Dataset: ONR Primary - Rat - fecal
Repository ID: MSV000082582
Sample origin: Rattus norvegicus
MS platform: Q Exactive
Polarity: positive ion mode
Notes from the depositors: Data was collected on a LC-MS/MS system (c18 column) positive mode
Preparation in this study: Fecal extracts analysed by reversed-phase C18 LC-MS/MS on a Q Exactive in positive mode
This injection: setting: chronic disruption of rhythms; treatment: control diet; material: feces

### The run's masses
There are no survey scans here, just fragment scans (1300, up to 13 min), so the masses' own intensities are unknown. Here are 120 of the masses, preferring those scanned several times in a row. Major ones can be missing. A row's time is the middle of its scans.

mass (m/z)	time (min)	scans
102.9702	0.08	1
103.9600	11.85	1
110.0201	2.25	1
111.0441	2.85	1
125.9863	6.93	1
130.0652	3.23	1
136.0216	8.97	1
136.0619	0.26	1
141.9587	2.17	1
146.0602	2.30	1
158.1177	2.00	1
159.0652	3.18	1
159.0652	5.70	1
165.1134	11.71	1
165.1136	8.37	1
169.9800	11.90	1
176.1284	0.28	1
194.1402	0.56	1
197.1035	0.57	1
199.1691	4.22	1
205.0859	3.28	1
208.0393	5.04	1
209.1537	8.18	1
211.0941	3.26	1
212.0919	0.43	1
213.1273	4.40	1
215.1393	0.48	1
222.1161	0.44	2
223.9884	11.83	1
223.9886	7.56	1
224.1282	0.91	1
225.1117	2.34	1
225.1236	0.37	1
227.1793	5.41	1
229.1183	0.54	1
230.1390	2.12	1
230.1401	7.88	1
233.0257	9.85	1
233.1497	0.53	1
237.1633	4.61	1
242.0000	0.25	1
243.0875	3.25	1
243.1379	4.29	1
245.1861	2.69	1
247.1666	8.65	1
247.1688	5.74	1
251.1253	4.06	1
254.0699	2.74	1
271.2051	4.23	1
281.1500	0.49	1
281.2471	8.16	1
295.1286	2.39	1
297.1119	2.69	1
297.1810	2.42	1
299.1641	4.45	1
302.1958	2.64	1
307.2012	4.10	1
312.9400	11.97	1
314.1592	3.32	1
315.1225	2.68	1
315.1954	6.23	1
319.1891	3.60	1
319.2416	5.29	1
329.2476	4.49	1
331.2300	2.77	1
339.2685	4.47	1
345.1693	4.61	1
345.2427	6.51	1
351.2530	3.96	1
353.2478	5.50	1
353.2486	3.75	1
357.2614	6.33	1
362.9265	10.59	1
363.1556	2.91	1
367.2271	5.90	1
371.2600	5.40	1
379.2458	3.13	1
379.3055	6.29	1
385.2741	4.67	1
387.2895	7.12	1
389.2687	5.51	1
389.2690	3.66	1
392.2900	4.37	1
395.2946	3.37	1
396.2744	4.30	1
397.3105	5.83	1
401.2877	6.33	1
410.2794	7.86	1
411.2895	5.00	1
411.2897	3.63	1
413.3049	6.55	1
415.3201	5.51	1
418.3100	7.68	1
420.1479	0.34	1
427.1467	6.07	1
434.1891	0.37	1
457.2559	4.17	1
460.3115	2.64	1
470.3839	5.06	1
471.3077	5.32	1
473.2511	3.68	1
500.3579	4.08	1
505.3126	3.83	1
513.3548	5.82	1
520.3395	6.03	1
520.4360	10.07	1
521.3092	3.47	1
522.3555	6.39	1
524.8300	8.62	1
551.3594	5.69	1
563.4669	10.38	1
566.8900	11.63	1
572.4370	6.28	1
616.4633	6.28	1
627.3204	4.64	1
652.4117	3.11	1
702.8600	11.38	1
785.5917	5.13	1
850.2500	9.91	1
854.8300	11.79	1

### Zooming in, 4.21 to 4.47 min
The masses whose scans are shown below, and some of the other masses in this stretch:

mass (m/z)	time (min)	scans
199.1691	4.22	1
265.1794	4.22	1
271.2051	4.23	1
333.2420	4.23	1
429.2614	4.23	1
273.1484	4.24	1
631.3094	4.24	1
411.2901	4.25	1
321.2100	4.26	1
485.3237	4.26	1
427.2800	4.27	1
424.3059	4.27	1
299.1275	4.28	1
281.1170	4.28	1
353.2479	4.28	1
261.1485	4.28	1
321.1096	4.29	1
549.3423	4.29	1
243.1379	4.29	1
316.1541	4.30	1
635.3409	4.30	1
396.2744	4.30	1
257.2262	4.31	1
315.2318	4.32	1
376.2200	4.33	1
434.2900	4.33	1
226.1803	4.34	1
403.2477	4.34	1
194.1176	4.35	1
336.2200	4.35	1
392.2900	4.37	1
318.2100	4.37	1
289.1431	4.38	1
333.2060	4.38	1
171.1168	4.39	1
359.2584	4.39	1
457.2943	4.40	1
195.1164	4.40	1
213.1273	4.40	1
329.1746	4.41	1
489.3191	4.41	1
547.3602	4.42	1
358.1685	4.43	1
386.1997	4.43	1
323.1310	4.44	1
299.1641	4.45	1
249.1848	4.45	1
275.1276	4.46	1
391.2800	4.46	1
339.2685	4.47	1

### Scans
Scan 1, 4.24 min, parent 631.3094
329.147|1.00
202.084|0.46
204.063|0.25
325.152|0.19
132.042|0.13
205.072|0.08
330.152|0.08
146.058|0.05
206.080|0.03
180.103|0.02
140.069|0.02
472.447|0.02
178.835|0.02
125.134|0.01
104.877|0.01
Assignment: Best ion formula, uncertain: C33H44N4NaO7+.
Possible structures for C33H44N4O7 [M+Na]+ (probability): CCC1=C(C)C(Cc2[nH]c(Cc3[nH]c(CC4NC(=O)C(C)=C4CCO)c(C)c3CCC(=O)O)c(CCC(=O)O)c2C)NC1=O (0.25) | something else (0.75)
Assigned peaks: 204.063 = C9H11NNaO3+ | 202.084 = C10H13NNaO2+ | 146.058 = C7H9NNaO+ | 132.042 = C6H7NNaO+

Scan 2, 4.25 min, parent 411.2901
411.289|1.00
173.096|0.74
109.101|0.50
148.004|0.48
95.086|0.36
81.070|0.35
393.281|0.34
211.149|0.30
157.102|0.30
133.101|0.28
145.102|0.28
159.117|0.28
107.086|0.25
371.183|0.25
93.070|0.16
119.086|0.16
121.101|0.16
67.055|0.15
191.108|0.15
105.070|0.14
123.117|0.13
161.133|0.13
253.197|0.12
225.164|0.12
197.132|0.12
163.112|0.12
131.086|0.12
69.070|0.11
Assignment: The ion is C27H39O3+. This scan alone may not settle the call.
Assigned peaks: 411.289 = precursor | 393.281 = C27H37O2+ (H2O lost) | 253.197 = C19H25+ | 225.164 = C17H21+ | 211.149 = C16H19+ | 197.132 = C15H17+ | 191.108 = C12H15O2+ | 173.096 = C12H13O+ | 163.112 = C11H15O+ | 161.133 = C12H17+ | 159.117 = C12H15+ | 157.102 = C12H13+ | 145.102 = C11H13+ | 133.101 = C10H13+ | 131.086 = C10H11+ | 123.117 = C9H15+ | 121.101 = C9H13+ | 119.086 = C9H11+ | 109.101 = C8H13+ | 107.086 = C8H11+ | 105.070 = C8H9+ | 95.086 = C7H11+ | 93.070 = C7H9+ | 81.070 = C6H9+ | 69.070 = C5H9+ | 67.055 = C5H7+

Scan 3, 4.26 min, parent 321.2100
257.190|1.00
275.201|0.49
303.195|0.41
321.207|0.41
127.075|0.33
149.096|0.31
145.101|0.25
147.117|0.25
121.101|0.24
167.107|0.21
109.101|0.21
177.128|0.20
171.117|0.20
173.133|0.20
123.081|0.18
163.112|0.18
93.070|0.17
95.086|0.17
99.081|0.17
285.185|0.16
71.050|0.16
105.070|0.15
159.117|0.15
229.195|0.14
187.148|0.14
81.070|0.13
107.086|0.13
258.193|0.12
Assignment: Low-mass fragments fit 173.133 C13H17+, 171.117 C13H15+, 159.117 C12H15+, 147.117 C11H15+, 145.101 C11H13+, 121.101 C9H13+, 109.101 C8H13+, 107.086 C8H11+, 105.070 C8H9+, 99.081 C6H11O+, 95.086 C7H11+, 93.070 C7H9+, 81.070 C6H9+, 71.050 C4H7O+. No confident formula. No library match.

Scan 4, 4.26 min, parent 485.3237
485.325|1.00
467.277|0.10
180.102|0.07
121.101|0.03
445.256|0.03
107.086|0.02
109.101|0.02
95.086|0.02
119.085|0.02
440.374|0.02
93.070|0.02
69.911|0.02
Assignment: Low-mass fragments fit 121.101 C9H13+, 119.085 C9H11+, 109.101 C8H13+, 107.086 C8H11+, 95.086 C7H11+, 93.070 C7H9+. No confident formula. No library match.

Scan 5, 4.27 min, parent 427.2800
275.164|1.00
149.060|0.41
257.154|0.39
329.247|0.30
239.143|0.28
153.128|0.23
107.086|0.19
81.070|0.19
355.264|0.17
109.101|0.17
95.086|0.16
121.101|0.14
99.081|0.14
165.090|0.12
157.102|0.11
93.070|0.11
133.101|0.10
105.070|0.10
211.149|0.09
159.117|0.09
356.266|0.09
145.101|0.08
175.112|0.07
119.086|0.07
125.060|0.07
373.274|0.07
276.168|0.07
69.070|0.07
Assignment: Low-mass fragments fit 159.117 C12H15+, 157.102 C12H13+, 153.128 C10H17O+, 145.101 C11H13+, 133.101 C10H13+, 125.060 C7H9O2+, 121.101 C9H13+, 119.086 C9H11+, 109.101 C8H13+, 107.086 C8H11+, 105.070 C8H9+, 99.081 C6H11O+, 95.086 C7H11+, 93.070 C7H9+, 81.070 C6H9+, 69.070 C5H9+. No confident formula. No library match.

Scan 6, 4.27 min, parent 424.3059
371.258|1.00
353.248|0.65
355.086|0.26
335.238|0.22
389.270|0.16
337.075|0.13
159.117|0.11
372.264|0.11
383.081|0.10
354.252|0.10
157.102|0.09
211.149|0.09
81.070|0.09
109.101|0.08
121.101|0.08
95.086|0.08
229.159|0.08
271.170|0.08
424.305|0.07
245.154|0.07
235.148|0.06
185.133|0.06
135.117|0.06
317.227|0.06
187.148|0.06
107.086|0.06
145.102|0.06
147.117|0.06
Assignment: Likely formula C24H38O5 ([M+NH4]+, ion C24H42NO5+). Class: Steroids and steroid derivatives.
Possible structures for C24H38O5 [M+NH4]+ (probability): 7-Ketodeoxycholic acid, CC(CCC(=O)O)C1CCC2C3C(=O)CC4CC(O)CCC4(C)C3CC(O)C12C (0.22) | CC(CCC(=O)O)C1CCC2C3C(=O)C(O)C4CC(O)CCC4(C)C3CCC12C (0.05) | 6beta,12alpha-Dihydroxy-3-oxo-5beta-cholan-24-oic Acid, CC(CCC(=O)O)C1CCC2C3CC(O)C4CC(=O)CCC4(C)C3CC(O)C12C (0.04) | CC(CCC(=O)O)C1CCC2C3CCC4CC(O)CC(=O)C4(C)C3CC(O)C12C (0.03) | something else (0.66)
Assigned peaks: 424.305 = precursor | 389.270 = C24H37O4+ (H2O + NH3 lost) | 371.258 = C24H35O3+ (2 H2O + NH3 lost) | 353.248 = C24H33O2+ | 335.238 = C24H31O+ | 229.159 = C16H21O+ | 211.149 = C16H19+ | 187.148 = C14H19+ | 185.133 = C14H17+ | 159.117 = C12H15+ | 157.102 = C12H13+ | 147.117 = C11H15+ | 145.102 = C11H13+ | 135.117 = C10H15+ | 121.101 = C9H13+ | 109.101 = C8H13+ | 107.086 = C8H11+ | 95.086 = C7H11+ | 81.070 = C6H9+

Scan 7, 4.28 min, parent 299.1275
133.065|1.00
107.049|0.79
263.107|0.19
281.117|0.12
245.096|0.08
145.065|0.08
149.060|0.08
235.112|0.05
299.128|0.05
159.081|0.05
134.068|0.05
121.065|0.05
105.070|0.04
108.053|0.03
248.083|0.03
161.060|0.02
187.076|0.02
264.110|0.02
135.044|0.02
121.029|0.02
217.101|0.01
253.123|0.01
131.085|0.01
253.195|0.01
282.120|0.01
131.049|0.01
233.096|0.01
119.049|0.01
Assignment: Neutral formula C18H18O4 ([M+H]+); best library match Enterolactone, SMILES C1(Cc2cccc(O)c2)COC(=O)C1Cc1cccc(O)c1. Class: Furanoid lignans.
Assigned peaks: 299.128 = precursor | 281.117 = C18H17O3+ (H2O lost) | 263.107 = C18H15O2+ (2 H2O lost) | 253.123 = C17H17O2+ (CH2O2 lost) | 245.096 = C18H13O+ (3 H2O lost) | 235.112 = C17H15O+ (CH2O2 + H2O lost) | 233.096 = C17H13O+ | 217.101 = C17H13+ | 187.076 = C12H11O2+ | 161.060 = C10H9O2+ | 159.081 = C11H11O+ | 149.060 = C9H9O2+ | 145.065 = C10H9O+ | 135.044 = C8H7O2+ | 133.065 = C9H9O+ | 131.049 = C9H7O+ | 121.065 = C8H9O+ | 121.029 = C7H5O2+ | 119.049 = C8H7O+ | 107.049 = C7H7O+ (*Cc1cccc(O)c1) | 105.070 = C8H9+

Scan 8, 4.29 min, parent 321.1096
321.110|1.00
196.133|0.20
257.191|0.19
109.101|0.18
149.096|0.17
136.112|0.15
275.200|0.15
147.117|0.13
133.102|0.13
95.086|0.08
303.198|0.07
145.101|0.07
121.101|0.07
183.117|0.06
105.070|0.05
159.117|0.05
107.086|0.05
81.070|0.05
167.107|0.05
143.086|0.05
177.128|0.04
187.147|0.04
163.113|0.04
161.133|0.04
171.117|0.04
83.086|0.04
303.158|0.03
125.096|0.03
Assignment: Comes out with scan 7, and together they fit one molecule, C18H18O4, as [M+H]+ there and [M+Na]+ here. So this ion is probably C18H18NaO4+.
Possible structures for C18H18O4 [M+Na]+ (probability): metochalcone, COc1ccc(C=CC(=O)c2ccc(OC)cc2OC)cc1 (0.21) | 5,7-dimethoxy-8-methyl-2-phenyl-2,3-dihydrochromen-4-one, COc1cc(OC)c2c(c1C)OC(c1ccccc1)CC2=O (0.03) | something else (0.76)
Assigned peaks: 321.110 = precursor | 183.117 = C14H15+ | 171.117 = C13H15+ | 167.107 = C10H15O2+ | 163.113 = C11H15O+ | 159.117 = C12H15+ | 149.096 = C10H13O+ | 147.117 = C11H15+ | 145.101 = C11H13+ | 143.086 = C11H11+ | 133.102 = C10H13+ | 125.096 = C8H13O+ | 121.101 = C9H13+ | 109.101 = C8H13+ | 107.086 = C8H11+ | 105.070 = C8H9+ | 95.086 = C7H11+ | 83.086 = C6H11+ | 81.070 = C6H9+

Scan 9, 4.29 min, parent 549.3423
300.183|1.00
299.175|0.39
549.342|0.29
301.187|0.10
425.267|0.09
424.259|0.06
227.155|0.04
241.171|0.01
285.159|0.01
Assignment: Best ion formula, uncertain: C32H45N4O4+. Class: Tetrapyrroles and derivatives. This scan alone may not settle the call.
Assigned peaks: 549.342 = precursor | 424.259 = C25H34N3O3+ | 300.183 = C18H24N2O2+• | 299.175 = C18H23N2O2+ | 227.155 = C15H19N2+

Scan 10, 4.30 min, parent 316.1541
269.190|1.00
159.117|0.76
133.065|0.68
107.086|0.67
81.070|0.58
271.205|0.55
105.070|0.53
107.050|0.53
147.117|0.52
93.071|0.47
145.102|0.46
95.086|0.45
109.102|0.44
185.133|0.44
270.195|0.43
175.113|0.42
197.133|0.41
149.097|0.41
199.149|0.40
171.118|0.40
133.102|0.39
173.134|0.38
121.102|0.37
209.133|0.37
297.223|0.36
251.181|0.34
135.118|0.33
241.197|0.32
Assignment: Appears at about the same time as scan 7, and together they fit one molecule, C18H18O4, as [M+H]+ there and [M+NH4]+ here. That would make the ion C18H22NO4+.
Assigned peaks: 209.133 = C16H17+ | 199.149 = C15H19+ | 197.133 = C15H17+ | 185.133 = C14H17+ | 175.113 = C12H15O+ | 171.118 = C13H15+ | 159.117 = C12H15+ | 149.097 = C10H13O+ | 147.117 = C11H15+ | 145.102 = C11H13+ | 135.118 = C10H15+ | 133.102 = C10H13+ | 133.065 = C9H9O+ | 121.102 = C9H13+ | 109.102 = C8H13+ | 107.086 = C8H11+ | 107.050 = C7H7O+ | 105.070 = C8H9+ | 95.086 = C7H11+ | 93.071 = C7H9+ | 81.070 = C6H9+

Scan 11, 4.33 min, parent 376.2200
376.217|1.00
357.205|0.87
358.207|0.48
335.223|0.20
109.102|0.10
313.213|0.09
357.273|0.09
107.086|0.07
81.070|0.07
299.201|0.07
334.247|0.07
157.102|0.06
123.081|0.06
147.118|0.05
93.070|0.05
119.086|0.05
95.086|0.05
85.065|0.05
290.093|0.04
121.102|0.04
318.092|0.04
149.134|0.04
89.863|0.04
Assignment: Low-mass fragments fit 123.081 C8H11O+, 121.102 C9H13+, 119.086 C9H11+, 109.102 C8H13+, 107.086 C8H11+, 95.086 C7H11+, 93.070 C7H9+, 85.065 C5H9O+, 81.070 C6H9+. No confident formula. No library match.

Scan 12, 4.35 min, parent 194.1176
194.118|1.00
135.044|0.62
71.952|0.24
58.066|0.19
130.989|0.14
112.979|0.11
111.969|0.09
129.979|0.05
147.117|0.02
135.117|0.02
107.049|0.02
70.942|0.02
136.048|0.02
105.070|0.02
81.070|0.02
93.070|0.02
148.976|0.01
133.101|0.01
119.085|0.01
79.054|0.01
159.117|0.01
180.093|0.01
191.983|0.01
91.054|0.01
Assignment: Likely formula C11H16NO2 ([M]+, ion C11H16NO2+).
Possible structures for C11H16NO2 [M]+ (probability): (4-carboxyphenyl)methyl-trimethylazanium, C[N+](C)(C)Cc1ccc(C(=O)O)cc1 (0.48) | (3-carboxyphenyl)methyl-trimethylazanium, C[N+](C)(C)Cc1cccc(C(=O)O)c1 (0.03) | something else (0.49)
Assigned peaks: 194.118 = precursor | 135.044 = C8H7O2+ (C3H9N lost) | 58.066 = C3H8N+

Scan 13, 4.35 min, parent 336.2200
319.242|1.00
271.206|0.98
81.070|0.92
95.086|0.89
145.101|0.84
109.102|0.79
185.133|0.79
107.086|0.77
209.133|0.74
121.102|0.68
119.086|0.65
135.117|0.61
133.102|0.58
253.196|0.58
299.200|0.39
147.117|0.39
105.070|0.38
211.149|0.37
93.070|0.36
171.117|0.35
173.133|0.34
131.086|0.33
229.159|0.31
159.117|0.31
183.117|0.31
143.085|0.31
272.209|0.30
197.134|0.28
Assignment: Likely calcium adduct ion: CaC18H34NO2+.

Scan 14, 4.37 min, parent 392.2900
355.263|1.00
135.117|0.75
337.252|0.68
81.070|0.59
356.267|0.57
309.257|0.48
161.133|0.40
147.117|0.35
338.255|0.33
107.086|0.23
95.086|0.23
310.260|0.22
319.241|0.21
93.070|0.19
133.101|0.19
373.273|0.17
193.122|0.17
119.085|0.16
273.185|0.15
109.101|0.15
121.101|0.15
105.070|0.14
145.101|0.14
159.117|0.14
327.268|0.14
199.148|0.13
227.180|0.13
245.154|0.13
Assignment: Low-mass fragments fit 161.133 C12H17+, 159.117 C12H15+, 147.117 C11H15+, 145.101 C11H13+, 135.117 C10H15+, 133.101 C10H13+, 121.101 C9H13+, 119.085 C9H11+, 109.101 C8H13+, 107.086 C8H11+, 105.070 C8H9+, 95.086 C7H11+, 93.070 C7H9+, 81.070 C6H9+. Candidate ion formulas, none certain: C22H38N3O3+ 0.18. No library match.

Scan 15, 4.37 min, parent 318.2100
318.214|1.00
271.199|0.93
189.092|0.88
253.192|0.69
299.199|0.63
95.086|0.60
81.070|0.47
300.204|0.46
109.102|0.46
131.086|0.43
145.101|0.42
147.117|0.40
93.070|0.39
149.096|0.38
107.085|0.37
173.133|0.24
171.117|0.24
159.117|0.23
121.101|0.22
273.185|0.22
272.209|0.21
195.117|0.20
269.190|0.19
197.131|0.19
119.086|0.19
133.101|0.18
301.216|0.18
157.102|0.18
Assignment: Low-mass fragments fit 109.102 C8H13+, 107.085 C8H11+, 95.086 C7H11+, 93.070 C7H9+, 81.070 C6H9+. No confident formula. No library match.

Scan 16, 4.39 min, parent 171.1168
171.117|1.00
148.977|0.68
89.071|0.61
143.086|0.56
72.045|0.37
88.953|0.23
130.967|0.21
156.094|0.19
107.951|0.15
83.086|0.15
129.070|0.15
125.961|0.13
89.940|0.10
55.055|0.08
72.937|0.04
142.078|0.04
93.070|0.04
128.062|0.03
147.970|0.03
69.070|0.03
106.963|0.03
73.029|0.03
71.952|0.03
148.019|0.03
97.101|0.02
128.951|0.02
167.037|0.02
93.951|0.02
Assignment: The ion is C13H15+. This scan alone may not settle the call.

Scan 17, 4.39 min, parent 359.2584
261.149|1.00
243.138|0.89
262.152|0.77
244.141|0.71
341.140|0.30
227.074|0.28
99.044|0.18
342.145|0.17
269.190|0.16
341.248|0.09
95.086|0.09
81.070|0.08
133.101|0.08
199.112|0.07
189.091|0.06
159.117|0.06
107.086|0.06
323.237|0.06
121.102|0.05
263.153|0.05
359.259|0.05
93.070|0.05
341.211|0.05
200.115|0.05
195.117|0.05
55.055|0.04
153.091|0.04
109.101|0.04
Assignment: Best ion formula, uncertain: C23H35O3+. Some main peaks are unassigned, so the spectrum may be mixed.

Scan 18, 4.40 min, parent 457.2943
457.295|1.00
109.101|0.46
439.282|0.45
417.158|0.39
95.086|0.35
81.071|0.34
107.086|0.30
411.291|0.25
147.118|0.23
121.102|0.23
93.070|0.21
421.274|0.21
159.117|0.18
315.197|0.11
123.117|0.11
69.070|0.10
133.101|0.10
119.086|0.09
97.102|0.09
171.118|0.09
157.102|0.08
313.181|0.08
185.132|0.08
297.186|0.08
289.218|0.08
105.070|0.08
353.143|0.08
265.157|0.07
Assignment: The ion is C28H41O5+.
Assigned peaks: 457.295 = precursor | 421.274 = C28H37O3+ (2 H2O lost) | 411.291 = C27H39O3+ (CH2O2 lost) | 315.197 = C20H27O3+ | 313.181 = C20H25O3+ | 297.186 = C20H25O2+ | 289.218 = C19H29O2+ | 185.132 = C14H17+ | 171.118 = C13H15+ | 159.117 = C12H15+ | 157.102 = C12H13+ | 147.118 = C11H15+ | 133.101 = C10H13+ | 123.117 = C9H15+ | 121.102 = C9H13+ | 119.086 = C9H11+ | 109.101 = C8H13+ | 107.086 = C8H11+ | 105.070 = C8H9+ | 97.102 = C7H13+ | 95.086 = C7H11+ | 93.070 = C7H9+ | 81.071 = C6H9+ | 69.070 = C5H9+

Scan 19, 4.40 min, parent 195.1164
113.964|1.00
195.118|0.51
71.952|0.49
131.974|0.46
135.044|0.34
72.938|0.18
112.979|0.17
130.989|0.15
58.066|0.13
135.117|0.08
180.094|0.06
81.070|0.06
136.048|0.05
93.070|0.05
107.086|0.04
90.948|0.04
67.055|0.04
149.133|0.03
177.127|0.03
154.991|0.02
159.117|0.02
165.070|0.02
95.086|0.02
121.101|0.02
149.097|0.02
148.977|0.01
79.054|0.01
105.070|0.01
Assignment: Best ion formula, uncertain: C15H15+. Another ion of the same compound would help confirm this. Some main peaks are unassigned, so the spectrum may be mixed.

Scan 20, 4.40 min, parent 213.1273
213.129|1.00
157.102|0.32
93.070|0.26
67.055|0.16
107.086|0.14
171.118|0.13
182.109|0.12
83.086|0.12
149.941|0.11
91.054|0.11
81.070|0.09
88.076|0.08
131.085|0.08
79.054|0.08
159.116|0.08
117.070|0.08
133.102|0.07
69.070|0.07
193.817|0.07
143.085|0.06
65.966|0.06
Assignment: The ion is C15H17O+.
Assigned peaks: 213.129 = precursor | 182.109 = C14H14+• | 171.118 = C13H15+ (C2H2O lost) | 159.116 = C12H15+ (C3H2O lost) | 157.102 = C12H13+ (C3H4O lost) | 143.085 = C11H11+ (C4H6O lost) | 133.102 = C10H13+ (C5H4O lost) | 131.085 = C10H11+ (C5H6O lost) | 117.070 = C9H9+ (C6H8O lost) | 107.086 = C8H11+ | 93.070 = C7H9+ | 91.054 = C7H7+ | 83.086 = C6H11+ | 81.070 = C6H9+ | 79.054 = C6H7+ | 69.070 = C5H9+ | 67.055 = C5H7+

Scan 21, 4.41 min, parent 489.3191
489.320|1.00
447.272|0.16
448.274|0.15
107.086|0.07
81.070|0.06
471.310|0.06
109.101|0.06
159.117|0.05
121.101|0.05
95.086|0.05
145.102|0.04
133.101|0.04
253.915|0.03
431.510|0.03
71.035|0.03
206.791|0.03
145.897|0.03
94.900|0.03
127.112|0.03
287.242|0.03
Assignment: Best ion formula, uncertain: C27H46NaO6+.
Assigned peaks: 489.320 = precursor | 471.310 = C27H44NaO5+ (H2O lost) | 447.272 = C24H40NaO6+ (C3H6 lost) | 159.117 = C12H15+ | 145.102 = C11H13+ | 133.101 = C10H13+ | 127.112 = C8H15O+ | 121.101 = C9H13+ | 109.101 = C8H13+ | 107.086 = C8H11+ | 95.086 = C7H11+ | 81.070 = C6H9+

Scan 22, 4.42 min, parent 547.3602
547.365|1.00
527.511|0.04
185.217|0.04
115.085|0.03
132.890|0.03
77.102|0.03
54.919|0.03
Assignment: Best ion formula, uncertain: C30H52NaO7+. This scan alone may not settle the call.

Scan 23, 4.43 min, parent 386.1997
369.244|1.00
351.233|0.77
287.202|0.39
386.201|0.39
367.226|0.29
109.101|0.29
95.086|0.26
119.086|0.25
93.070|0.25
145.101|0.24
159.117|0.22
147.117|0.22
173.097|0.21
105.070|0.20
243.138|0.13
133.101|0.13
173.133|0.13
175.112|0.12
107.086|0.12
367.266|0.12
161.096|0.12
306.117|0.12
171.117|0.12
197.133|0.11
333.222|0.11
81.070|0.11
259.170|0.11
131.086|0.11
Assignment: Low-mass fragments fit 173.133 C13H17+, 171.117 C13H15+, 159.117 C12H15+, 147.117 C11H15+, 145.101 C11H13+, 133.101 C10H13+, 131.086 C10H11+, 119.086 C9H11+, 109.101 C8H13+, 107.086 C8H11+, 105.070 C8H9+, 95.086 C7H11+, 93.070 C7H9+, 81.070 C6H9+. No confident formula. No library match.

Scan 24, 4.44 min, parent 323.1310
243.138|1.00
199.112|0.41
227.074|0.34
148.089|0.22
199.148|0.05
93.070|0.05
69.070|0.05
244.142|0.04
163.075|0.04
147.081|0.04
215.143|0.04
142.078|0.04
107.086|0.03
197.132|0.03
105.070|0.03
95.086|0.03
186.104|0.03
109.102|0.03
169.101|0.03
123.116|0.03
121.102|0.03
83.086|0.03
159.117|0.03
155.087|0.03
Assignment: Candidate ion formulas, none certain: C17H23O4S+ 0.80. Under C17H23O4S+: assigned ions: 243.138 C16H19O2+, 227.074 C11H15O3S+, 199.148 C15H19+, 199.112 C14H15O+, 163.075 C10H11O2+, 93.070 C7H9+, 69.070 C5H9+. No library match.

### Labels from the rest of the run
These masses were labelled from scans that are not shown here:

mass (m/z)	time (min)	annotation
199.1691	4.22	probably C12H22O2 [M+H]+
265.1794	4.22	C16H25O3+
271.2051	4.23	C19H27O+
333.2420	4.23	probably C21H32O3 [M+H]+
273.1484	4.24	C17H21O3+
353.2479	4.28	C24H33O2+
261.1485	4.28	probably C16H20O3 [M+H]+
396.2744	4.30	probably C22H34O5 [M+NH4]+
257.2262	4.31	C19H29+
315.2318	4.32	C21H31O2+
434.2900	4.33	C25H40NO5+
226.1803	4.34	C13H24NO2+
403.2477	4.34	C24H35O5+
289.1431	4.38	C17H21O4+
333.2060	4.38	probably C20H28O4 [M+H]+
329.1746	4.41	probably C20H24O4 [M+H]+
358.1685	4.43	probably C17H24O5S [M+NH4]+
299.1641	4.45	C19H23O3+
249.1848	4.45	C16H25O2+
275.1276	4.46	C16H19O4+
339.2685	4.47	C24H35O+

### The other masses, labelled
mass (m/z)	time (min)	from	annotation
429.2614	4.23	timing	probably [M+Na]+ of the molecule that gives 424.3059 (C24H38O5)
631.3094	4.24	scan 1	tentatively C33H44N4NaO7+
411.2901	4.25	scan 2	probably C27H39O3+
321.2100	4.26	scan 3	not assigned
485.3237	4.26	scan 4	not assigned
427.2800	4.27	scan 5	not assigned
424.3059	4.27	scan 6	probably C24H38O5 [M+NH4]+
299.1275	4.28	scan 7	putatively Enterolactone, C18H18O4 [M+H]+
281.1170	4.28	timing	probably [M+H-H2O]+ of the molecule that gives 299.1275 (putatively Enterolactone)
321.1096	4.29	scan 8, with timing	probably [M+Na]+ of the molecule that gives 299.1275 (putatively Enterolactone)
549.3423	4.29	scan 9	tentatively C32H45N4O4+
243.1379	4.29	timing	probably [M+H-H2O]+ of the molecule that gives 261.1485 (C16H20O3)
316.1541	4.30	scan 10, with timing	probably [M+NH4]+ of the molecule that gives 299.1275 (putatively Enterolactone)
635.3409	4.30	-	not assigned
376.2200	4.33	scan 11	not assigned
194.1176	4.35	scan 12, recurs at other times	probably C11H16NO2 [M]+ (perhaps background, or a peak's tail)
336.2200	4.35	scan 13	probably a calcium adduct ion
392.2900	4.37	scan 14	not assigned
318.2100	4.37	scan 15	not assigned
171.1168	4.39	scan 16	probably C13H15+
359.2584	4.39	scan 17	tentatively C23H35O3+ (the spectrum may be mixed)
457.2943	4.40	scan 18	C28H41O5+
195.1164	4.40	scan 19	tentatively C15H15+ (the spectrum may be mixed)
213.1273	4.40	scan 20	C15H17O+
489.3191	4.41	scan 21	tentatively C27H46NaO6+
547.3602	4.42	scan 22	tentatively C30H52NaO7+
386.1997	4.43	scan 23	not assigned
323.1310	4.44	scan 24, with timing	probably [M+H-H2O]+ of the molecule that gives 358.1685 (C17H24O5S)
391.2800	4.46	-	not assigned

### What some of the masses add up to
- At 4.27 min, 2 masses probably come from one molecule, C24H38O5: 424.3059 [M+NH4]+ and 429.2614 [M+Na]+.
- At 4.28 min, 4 masses probably come from one molecule, putatively Enterolactone (C18H18O4): 299.1275 [M+H]+, 321.1096 [M+Na]+, 316.1541 [M+NH4]+ and 281.1170 [M+H-H2O]+.
- At 4.28 min, 2 masses probably come from one molecule, C16H20O3: 261.1485 [M+H]+ and 243.1379 [M+H-H2O]+.
- At 4.43 min, 2 masses probably come from one molecule, C17H24O5S: 358.1685 [M+NH4]+ and 323.1310 [M+H-H2O]+.